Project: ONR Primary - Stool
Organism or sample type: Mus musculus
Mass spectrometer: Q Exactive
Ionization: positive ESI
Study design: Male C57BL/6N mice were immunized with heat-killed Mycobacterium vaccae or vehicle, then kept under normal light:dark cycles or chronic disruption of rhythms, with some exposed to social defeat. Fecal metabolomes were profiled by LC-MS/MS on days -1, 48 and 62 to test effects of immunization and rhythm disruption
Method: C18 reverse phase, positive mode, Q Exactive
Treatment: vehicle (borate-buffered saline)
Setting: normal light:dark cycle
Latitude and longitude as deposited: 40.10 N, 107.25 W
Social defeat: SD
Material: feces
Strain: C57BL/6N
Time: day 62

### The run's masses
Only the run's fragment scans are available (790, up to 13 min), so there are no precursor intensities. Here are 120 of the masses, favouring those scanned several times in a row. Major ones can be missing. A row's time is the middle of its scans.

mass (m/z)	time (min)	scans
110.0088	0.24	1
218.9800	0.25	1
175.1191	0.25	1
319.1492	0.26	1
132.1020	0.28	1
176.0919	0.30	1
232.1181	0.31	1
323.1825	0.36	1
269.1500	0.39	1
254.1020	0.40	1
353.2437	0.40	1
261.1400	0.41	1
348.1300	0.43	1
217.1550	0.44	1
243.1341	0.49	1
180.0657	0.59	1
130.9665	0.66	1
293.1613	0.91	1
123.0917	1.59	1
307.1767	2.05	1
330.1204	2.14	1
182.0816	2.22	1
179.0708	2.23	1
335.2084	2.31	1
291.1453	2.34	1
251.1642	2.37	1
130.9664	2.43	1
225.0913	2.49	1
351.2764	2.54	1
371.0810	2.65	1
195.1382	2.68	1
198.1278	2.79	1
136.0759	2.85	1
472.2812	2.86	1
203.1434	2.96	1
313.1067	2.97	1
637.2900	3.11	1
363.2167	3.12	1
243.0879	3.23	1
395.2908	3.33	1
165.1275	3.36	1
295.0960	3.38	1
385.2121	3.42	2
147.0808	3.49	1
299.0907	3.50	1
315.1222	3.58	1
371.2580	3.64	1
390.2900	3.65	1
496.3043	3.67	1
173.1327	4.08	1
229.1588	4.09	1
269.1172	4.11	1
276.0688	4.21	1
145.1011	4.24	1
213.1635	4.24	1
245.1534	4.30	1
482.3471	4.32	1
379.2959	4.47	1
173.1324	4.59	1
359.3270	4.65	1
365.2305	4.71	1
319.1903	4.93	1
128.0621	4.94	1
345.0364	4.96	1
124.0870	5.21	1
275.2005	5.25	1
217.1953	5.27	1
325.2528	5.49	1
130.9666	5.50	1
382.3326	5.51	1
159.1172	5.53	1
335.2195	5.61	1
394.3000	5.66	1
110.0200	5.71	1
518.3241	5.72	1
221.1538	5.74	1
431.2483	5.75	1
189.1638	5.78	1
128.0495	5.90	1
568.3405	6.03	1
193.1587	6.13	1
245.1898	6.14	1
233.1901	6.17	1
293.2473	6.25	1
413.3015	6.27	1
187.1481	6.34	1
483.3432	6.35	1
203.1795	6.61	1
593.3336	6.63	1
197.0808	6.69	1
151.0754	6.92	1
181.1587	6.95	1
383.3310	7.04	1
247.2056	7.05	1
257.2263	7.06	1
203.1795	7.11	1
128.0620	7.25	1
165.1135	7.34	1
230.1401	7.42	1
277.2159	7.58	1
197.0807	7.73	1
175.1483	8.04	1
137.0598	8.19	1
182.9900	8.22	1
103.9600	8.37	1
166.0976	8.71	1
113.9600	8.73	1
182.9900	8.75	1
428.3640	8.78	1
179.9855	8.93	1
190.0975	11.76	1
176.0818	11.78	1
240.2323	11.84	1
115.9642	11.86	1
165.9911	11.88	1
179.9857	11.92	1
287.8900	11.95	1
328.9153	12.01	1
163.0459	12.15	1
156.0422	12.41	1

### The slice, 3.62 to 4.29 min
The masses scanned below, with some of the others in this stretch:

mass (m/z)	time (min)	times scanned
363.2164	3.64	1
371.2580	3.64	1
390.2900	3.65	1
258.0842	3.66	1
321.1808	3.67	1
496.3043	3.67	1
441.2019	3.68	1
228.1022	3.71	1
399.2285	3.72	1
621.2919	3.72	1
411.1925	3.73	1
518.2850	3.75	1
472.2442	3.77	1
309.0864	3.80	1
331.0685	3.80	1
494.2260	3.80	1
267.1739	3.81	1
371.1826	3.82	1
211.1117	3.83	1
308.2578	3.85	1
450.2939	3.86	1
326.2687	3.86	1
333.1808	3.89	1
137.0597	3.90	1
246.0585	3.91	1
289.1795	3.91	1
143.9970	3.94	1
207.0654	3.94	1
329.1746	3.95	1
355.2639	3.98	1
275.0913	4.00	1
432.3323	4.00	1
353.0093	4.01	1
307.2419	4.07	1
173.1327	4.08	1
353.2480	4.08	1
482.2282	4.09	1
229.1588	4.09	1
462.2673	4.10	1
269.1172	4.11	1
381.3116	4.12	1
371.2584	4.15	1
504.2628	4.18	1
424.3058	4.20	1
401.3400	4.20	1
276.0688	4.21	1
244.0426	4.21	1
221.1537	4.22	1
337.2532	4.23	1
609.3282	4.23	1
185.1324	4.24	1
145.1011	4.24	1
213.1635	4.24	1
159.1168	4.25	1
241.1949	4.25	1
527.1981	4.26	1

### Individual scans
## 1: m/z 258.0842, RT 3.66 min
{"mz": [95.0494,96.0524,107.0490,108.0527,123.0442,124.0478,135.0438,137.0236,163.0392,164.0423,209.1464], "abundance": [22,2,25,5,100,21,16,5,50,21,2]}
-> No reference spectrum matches. Formula: undetermined. Fragments with one fitting formula: 123.0442 C7H7O2+, 95.0494 C6H7O+.

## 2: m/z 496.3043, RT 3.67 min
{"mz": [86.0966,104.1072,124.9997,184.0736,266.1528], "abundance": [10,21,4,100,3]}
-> Lipid PC 15:0 (C23H46NO8P, [M+H]+); chains and positions are not fixed.
Fragment ions:
86.0966 C5H12N+
104.1072 C5H14NO+
184.0736 C5H15NO4P+

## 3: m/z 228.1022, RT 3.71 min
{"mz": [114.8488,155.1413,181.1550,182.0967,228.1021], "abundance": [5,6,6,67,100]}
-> Ion C14H14NO2+, likely [M+H]+ of C14H13NO2; structure open.
Fragment ions:
182.0967 C13H12N+ (CH2O2 lost)
228.1021 C14H14NO2+ (precursor)

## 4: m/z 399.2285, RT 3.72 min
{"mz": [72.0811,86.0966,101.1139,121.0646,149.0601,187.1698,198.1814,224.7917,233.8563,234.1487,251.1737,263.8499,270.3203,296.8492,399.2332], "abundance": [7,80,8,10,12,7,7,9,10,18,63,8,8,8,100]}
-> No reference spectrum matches. Formula: undetermined. Fragments with one fitting formula: 86.0966 C5H12N+, 72.0811 C4H10N+.

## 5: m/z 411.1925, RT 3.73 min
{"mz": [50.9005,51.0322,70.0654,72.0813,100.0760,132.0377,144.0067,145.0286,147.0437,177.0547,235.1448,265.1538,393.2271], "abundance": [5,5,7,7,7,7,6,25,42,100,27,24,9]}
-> [M+H]+ of C23H26N2O5, probably COc1cc(C=CC(=O)NCCCCNC(=O)C=Cc2ccc(O)cc2)ccc1O. Likely class: Cinnamic acids and derivatives.
Fragment ions:
70.0654 C4H8N+
72.0813 C4H10N+
100.0760 C5H10NO+
145.0286 C9H5O2+
147.0437 C9H7O2+ coumaroyl acylium
177.0547 C10H9O3+ feruloyl acylium
235.1448 C13H19N2O2+ (*NCCCCNC(=O)C=Cc1ccc(O)cc1)
Structure candidates for C23H26N2O5 [M+H]+, most likely first:
COc1cc(C=CC(=O)NCCCCNC(=O)C=Cc2ccc(O)cc2)ccc1O (0.71)
Coumaroyl feruloylputrescine, COc1cc(C=CC(=O)N(CCCCN)C(=O)C=Cc2ccc(O)cc2)ccc1O (0.04)
none of these (0.25)

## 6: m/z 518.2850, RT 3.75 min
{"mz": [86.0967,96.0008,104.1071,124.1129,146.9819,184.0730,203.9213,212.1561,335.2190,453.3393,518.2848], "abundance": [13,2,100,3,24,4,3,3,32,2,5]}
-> Appears at about the same time as scan 2, and together they fit one molecule, C23H46NO8P, as [M+H]+ there and [M+Na]+ here. That would make the ion C23H46NNaO8P+.
Fragment ions:
86.0967 C5H12N+
104.1071 C5H14NO+
146.9819 C2H5NaO4P+
335.2190 C18H32NaO4+
518.2848 C23H46NNaO8P+ (precursor)

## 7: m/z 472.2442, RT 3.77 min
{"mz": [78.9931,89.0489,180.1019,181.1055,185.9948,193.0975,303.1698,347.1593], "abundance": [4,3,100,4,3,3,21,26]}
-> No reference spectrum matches. Ranked ion formulas (unconfirmed): C25H34N3O6+, score 0.46.

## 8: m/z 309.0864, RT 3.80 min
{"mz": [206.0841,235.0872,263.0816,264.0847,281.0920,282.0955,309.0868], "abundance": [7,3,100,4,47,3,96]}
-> [M+H]+ of C17H12N2O4, probably Flazin, O=C(O)c1cc2c([nH]c3ccccc32)c(-c2ccc(CO)o2)n1.
Fragment ions:
263.0816 C16H11N2O2+ (CH2O2 lost)
281.0920 C16H13N2O3+ (CO lost)
309.0868 C17H13N2O4+ (precursor)
Structure candidates for C17H12N2O4 [M+H]+, most likely first:
Flazin, O=C(O)c1cc2c([nH]c3ccccc32)c(-c2ccc(CO)o2)n1 (0.75)
none of these (0.25)

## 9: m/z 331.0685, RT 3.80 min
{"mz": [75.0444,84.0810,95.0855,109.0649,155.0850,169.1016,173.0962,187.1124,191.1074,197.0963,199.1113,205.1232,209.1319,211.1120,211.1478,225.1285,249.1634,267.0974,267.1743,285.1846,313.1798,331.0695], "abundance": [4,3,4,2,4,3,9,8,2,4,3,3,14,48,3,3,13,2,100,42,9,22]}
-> Comes out with scan 8, and the two masses fit one molecule, C17H12N2O4, as [M+H]+ there and [M+Na]+ here. So this ion is probably C17H12N2NaO4+.

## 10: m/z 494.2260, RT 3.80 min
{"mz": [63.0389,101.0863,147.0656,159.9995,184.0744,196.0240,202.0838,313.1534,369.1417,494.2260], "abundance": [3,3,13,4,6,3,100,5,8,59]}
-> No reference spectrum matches. Ranked ion formulas (unconfirmed): C25H33N3NaO6+, score 0.17. Fragments with one fitting formula: 147.0656 C6H11O4+.

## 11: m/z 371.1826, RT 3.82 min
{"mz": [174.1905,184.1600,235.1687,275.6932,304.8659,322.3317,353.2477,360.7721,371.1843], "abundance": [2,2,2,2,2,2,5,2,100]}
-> Best ion formula, uncertain: C20H28NaO5+. A better scan would help confirm this.

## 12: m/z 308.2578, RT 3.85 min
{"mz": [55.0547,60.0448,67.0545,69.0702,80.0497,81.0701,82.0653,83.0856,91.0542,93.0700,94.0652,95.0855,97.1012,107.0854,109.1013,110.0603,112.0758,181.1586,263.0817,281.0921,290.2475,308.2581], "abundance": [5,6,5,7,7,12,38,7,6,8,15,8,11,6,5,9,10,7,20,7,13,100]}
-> Best ion formula, uncertain: C19H34NO2+. A better scan would help confirm this.
Fragment ions:
55.0547 C4H7+
60.0448 C2H6NO+
67.0545 C5H7+
69.0702 C5H9+
80.0497 C5H6N+
81.0701 C6H9+
82.0653 C5H8N+
83.0856 C6H11+
91.0542 C7H7+
93.0700 C7H9+
94.0652 C6H8N+
95.0855 C7H11+
97.1012 C7H13+
107.0854 C8H11+
109.1013 C8H13+
110.0603 C6H8NO+
112.0758 C6H10NO+
181.1586 C12H21O+
290.2475 C19H32NO+ (H2O lost)
308.2581 C19H34NO2+ (precursor)
Structure candidates for C19H33NO2 [M+H]+, most likely first:
CCC=C(C)C(O)CC(C)C=C1CN2CCCC2C(C)(O)C1 (0.12)
3-methyl-4-tridecyl-1H-pyrrole-2-carboxylic acid, CCCCCCCCCCCCCc1c[nH]c(C(=O)O)c1C (0.06)
COC(C(C)C(C)C(O)C1=CCC(C)C=C1)C1CCCN1C (0.05)
none of these (0.77)

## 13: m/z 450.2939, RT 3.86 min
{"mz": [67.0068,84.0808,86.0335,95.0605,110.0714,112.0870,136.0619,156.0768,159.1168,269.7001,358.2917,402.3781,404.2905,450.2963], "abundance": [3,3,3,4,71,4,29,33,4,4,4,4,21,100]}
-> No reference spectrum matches. Formula: undetermined. Fragments with one fitting formula: 159.1168 C12H15+, 156.0768 C6H10N3O2+, 136.0619 C5H6N5+, 112.0870 C5H10N3+, 110.0714 C5H8N3+, 95.0605 C5H7N2+.

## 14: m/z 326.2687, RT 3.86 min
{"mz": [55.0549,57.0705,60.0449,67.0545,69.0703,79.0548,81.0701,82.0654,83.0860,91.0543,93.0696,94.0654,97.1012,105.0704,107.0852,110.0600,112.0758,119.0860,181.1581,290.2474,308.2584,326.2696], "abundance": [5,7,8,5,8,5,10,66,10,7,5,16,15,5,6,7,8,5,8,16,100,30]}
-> A weak lead: SPB 19:3;O3, C19H35NO3, [M+H]+.
Fragment ions:
55.0549 C4H7+
57.0705 C4H9+
60.0449 C2H6NO+
67.0545 C5H7+
69.0703 C5H9+
79.0548 C6H7+
81.0701 C6H9+
82.0654 C5H8N+
83.0860 C6H11+
91.0543 C7H7+
93.0696 C7H9+
94.0654 C6H8N+
97.1012 C7H13+
105.0704 C8H9+
107.0852 C8H11+
110.0600 C6H8NO+
112.0758 C6H10NO+
119.0860 C9H11+
181.1581 C12H21O+
290.2474 C19H32NO+ (2 H2O lost)
308.2584 C19H34NO2+ (H2O lost)
326.2696 C19H36NO3+ (precursor)

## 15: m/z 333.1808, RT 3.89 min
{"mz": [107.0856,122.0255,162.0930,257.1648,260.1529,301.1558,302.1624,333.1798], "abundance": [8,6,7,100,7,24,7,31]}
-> Best ion formula, uncertain: C18H25N2O4+.
Fragment ions:
107.0856 C8H11+
257.1648 C16H21N2O+ (C2H4O3 lost)
301.1558 C17H21N2O3+ (CH4O lost)
333.1798 C18H25N2O4+ (precursor)

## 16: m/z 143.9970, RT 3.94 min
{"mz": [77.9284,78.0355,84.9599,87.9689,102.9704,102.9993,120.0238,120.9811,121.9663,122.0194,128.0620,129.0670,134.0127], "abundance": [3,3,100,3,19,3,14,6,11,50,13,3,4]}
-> Reads as inorganic or metal-containing ion. A better scan would help confirm this.

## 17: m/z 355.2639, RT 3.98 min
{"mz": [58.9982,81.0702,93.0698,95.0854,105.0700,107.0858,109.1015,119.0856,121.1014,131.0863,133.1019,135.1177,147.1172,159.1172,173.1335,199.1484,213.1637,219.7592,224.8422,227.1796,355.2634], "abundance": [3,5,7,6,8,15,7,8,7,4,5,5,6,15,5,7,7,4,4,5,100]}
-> Ion C24H35O2+, likely [M+H-2H2O]+ of C24H38O4; structure open. Likely class: Steroids and steroid derivatives.
Fragment ions:
81.0702 C6H9+
93.0698 C7H9+
95.0854 C7H11+
105.0700 C8H9+
107.0858 C8H11+
109.1015 C8H13+
119.0856 C9H11+
121.1014 C9H13+
131.0863 C10H11+
133.1019 C10H13+
135.1177 C10H15+
147.1172 C11H15+
159.1172 C12H15+
173.1335 C13H17+
199.1484 C15H19+
213.1637 C16H21+
227.1796 C17H23+
355.2634 C24H35O2+ (precursor)
Structure candidates for C24H38O4 [M+H-2H2O]+, most likely first:
Apocholic acid, CC(CCC(=O)O)C1CCC2=C3CCC4CC(O)CCC4(C)C3CC(O)C21C (0.19)
CC(CCC(=O)O)C1CCC2C3C(O)CC4CCC=CC4(C)C3CC(O)C12C (0.11)
none of these (0.70)

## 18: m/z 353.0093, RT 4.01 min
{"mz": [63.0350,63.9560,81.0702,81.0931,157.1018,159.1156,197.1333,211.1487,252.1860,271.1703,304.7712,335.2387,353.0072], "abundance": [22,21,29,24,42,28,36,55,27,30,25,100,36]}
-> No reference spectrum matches. Formula: undetermined. Fragments with one fitting formula: 81.0702 C6H9+.

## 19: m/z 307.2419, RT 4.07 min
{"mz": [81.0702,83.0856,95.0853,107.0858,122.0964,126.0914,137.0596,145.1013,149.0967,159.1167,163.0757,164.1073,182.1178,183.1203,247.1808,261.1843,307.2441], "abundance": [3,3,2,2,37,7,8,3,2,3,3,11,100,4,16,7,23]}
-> Best ion formula, uncertain: C23H31+. May be an in-source fragment. Some main peaks are unassigned, so the spectrum may be mixed.

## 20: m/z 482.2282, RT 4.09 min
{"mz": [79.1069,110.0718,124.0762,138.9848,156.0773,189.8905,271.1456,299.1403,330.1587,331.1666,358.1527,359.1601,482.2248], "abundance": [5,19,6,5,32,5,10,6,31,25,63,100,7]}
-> Ion C26H32N3O6+, likely [M+H]+ of C26H31N3O6; structure open. A better scan would help confirm this.
Fragment ions:
110.0718 C5H8N3+
124.0762 C7H10NO+
156.0773 C6H10N3O2+
271.1456 C16H19N2O2+
299.1403 C17H19N2O3+
330.1587 C18H22N2O4+•
331.1666 C18H23N2O4+
358.1527 C19H22N2O5+•
359.1601 C19H23N2O5+
482.2248 C26H32N3O6+ (precursor)

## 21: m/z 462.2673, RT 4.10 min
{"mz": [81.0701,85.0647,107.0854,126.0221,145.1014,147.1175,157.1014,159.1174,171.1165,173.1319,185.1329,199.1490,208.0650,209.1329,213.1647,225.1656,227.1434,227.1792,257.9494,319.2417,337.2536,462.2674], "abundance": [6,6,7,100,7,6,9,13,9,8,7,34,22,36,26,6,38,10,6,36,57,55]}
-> Best ion formula, uncertain: C26H40NO4S+.
Fragment ions:
81.0701 C6H9+
85.0647 C5H9O+
107.0854 C8H11+
126.0221 C2H8NO3S+
145.1014 C11H13+
147.1175 C11H15+
157.1014 C12H13+
159.1174 C12H15+
171.1165 C13H15+
173.1319 C13H17+
185.1329 C14H17+
199.1490 C15H19+
208.0650 C7H14NO4S+
209.1329 C16H17+
213.1647 C16H21+
227.1434 C16H19O+
227.1792 C17H23+
319.2417 C24H31+
337.2536 C24H33O+
462.2674 C26H40NO4S+ (precursor)

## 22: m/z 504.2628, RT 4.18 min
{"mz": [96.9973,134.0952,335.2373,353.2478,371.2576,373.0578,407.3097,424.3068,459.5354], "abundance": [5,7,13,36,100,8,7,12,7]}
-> Composition C24H42NO8S+; not identified further. A better scan would help confirm this. Some main peaks are unassigned, so the spectrum may be mixed.

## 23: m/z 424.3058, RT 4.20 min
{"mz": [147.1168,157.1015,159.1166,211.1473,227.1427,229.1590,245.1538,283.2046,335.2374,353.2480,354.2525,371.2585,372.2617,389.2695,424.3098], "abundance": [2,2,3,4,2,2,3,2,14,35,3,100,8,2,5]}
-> Likely 3-Dehydrocholic acid, CC(CCC(=O)O)C1CCC2C3C(O)CC4CC(=O)CCC4(C)C3CC(O)C12C or a close isomer (C24H38O5, [M+NH4]+). Likely class: Steroids and steroid derivatives.
Fragment ions:
335.2374 C24H31O+
353.2480 C24H33O2+
371.2585 C24H35O3+ (2 H2O + NH3 lost)
424.3098 C24H42NO5+ (precursor)
Structure candidates for C24H38O5 [M+NH4]+, most likely first:
3-Dehydrocholic acid, CC(CCC(=O)O)C1CCC2C3C(O)CC4CC(=O)CCC4(C)C3CC(O)C12C (0.39)
none of these (0.61)

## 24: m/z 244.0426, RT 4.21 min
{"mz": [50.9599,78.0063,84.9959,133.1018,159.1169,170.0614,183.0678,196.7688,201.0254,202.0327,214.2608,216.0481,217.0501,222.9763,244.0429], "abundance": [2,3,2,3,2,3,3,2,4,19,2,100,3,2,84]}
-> Ion C13H10NO2S+, likely [M+H]+ of C13H9NO2S; structure open.
Fragment ions:
202.0327 C11H8NOS+ (C2H2O lost)
216.0481 C12H10NOS+ (CO lost)
244.0429 C13H10NO2S+ (precursor)

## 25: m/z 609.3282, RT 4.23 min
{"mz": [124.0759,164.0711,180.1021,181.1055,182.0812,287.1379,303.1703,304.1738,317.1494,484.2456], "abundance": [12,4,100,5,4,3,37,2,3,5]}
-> Ion C33H45N4O7+, likely [M+H]+ of C33H44N4O7; structure open.
Fragment ions:
124.0759 C7H10NO+
164.0711 C9H10NO2+
180.1021 C10H14NO2+
303.1703 C17H23N2O3+
484.2456 C26H34N3O6+

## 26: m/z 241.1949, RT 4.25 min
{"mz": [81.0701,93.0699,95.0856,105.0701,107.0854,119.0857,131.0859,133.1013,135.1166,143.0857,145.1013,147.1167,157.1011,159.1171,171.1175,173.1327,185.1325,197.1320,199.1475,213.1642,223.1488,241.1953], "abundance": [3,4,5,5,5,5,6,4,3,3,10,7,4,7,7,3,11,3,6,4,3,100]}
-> Ion C18H25+, likely [M+H-2H2O]+ of C18H28O2; structure open.
Fragment ions:
81.0701 C6H9+
93.0699 C7H9+
95.0856 C7H11+
105.0701 C8H9+
107.0854 C8H11+
119.0857 C9H11+
131.0859 C10H11+
133.1013 C10H13+
135.1166 C10H15+
143.0857 C11H11+ (C7H14 lost)
145.1013 C11H13+ (C7H12 lost)
147.1167 C11H15+ (C7H10 lost)
157.1011 C12H13+ (C6H12 lost)
159.1171 C12H15+ (C6H10 lost)
171.1175 C13H15+ (C5H10 lost)
173.1327 C13H17+ (C5H8 lost)
185.1325 C14H17+ (C4H8 lost)
197.1320 C15H17+ (C3H8 lost)
199.1475 C15H19+ (C3H6 lost)
213.1642 C16H21+ (C2H4 lost)
241.1953 C18H25+ (precursor)
Structure candidates, most likely first:
19 norandrosterone, CC12CCC3C4CCC(O)CC4CCC3C1CCC2=O as [M+H-2H2O]+ (0.21)
CC1=C2CCC3C4=C(CCC3C2CC1)CC(O)CC4 as [M+H-H2O]+ (0.04)
none of these (0.75)

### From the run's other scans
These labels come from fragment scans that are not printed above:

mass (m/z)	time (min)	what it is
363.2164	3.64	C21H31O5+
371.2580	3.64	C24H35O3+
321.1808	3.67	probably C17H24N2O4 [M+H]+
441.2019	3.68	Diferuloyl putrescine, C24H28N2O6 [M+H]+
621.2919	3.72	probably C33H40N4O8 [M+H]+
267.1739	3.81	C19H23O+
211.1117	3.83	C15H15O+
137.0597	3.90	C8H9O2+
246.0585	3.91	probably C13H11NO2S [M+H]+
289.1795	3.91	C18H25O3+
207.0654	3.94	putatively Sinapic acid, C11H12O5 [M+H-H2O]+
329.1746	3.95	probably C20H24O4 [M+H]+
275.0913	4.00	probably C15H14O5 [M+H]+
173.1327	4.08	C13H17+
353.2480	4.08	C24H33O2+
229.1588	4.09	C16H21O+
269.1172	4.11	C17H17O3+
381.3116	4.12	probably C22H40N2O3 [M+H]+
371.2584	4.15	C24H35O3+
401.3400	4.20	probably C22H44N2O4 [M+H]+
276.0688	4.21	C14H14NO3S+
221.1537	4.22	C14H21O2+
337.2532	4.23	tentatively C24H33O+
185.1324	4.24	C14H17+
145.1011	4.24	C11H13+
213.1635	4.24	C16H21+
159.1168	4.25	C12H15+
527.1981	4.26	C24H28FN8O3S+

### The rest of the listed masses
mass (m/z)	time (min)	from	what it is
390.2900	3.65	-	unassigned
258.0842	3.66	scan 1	unassigned
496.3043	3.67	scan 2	PC 15:0, C23H46NO8P [M+H]+
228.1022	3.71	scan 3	probably C14H13NO2 [M+H]+
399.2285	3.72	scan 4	unassigned
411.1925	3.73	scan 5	likely COc1cc(C=CC(=O)NCCCCNC(=O)C=Cc2ccc(O)cc2)ccc1O, C23H26N2O5 [M+H]+
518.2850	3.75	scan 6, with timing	probably [M+Na]+ of the molecule that gives 496.3043 (PC 15:0)
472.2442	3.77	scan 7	unassigned
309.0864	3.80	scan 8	likely Flazin, C17H12N2O4 [M+H]+
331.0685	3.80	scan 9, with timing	probably [M+Na]+ of the molecule that gives 309.0864 (likely Flazin)
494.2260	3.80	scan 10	unassigned
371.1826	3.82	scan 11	tentatively C20H28NaO5+
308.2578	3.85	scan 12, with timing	probably [M+H-H2O]+ of the molecule that gives 326.2687 (tentatively SPB 19:3;O3)
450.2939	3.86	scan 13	unassigned
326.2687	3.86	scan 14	tentatively SPB 19:3;O3, C19H35NO3 [M+H]+
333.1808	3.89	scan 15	tentatively C18H25N2O4+
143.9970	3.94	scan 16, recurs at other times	probably an inorganic or metal-containing ion (perhaps background, or a peak's tail)
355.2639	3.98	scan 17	probably C24H38O4 [M+H-2H2O]+
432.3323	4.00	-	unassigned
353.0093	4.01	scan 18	unassigned
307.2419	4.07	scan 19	tentatively C23H31+ (the spectrum may be mixed)
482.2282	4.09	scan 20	probably C26H31N3O6 [M+H]+
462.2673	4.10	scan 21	tentatively C26H40NO4S+
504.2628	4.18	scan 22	probably C24H42NO8S+ (the spectrum may be mixed)
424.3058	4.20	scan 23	likely 3-Dehydrocholic acid or an isomer, C24H38O5 [M+NH4]+
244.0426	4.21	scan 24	probably C13H9NO2S [M+H]+
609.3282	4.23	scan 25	probably C33H44N4O7 [M+H]+
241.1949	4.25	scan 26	probably C18H28O2 [M+H-2H2O]+

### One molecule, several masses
- At 3.67 min, 2 masses probably come from one molecule, PC 15:0 (C23H46NO8P): 496.3043 [M+H]+ and 518.2850 [M+Na]+.
- At 3.80 min, 2 masses probably come from one molecule, likely Flazin (C17H12N2O4): 309.0864 [M+H]+ and 331.0685 [M+Na]+.
- At 3.86 min, 2 masses probably come from one molecule, tentatively SPB 19:3;O3 (C19H35NO3): 326.2687 [M+H]+ and 308.2578 [M+H-H2O]+.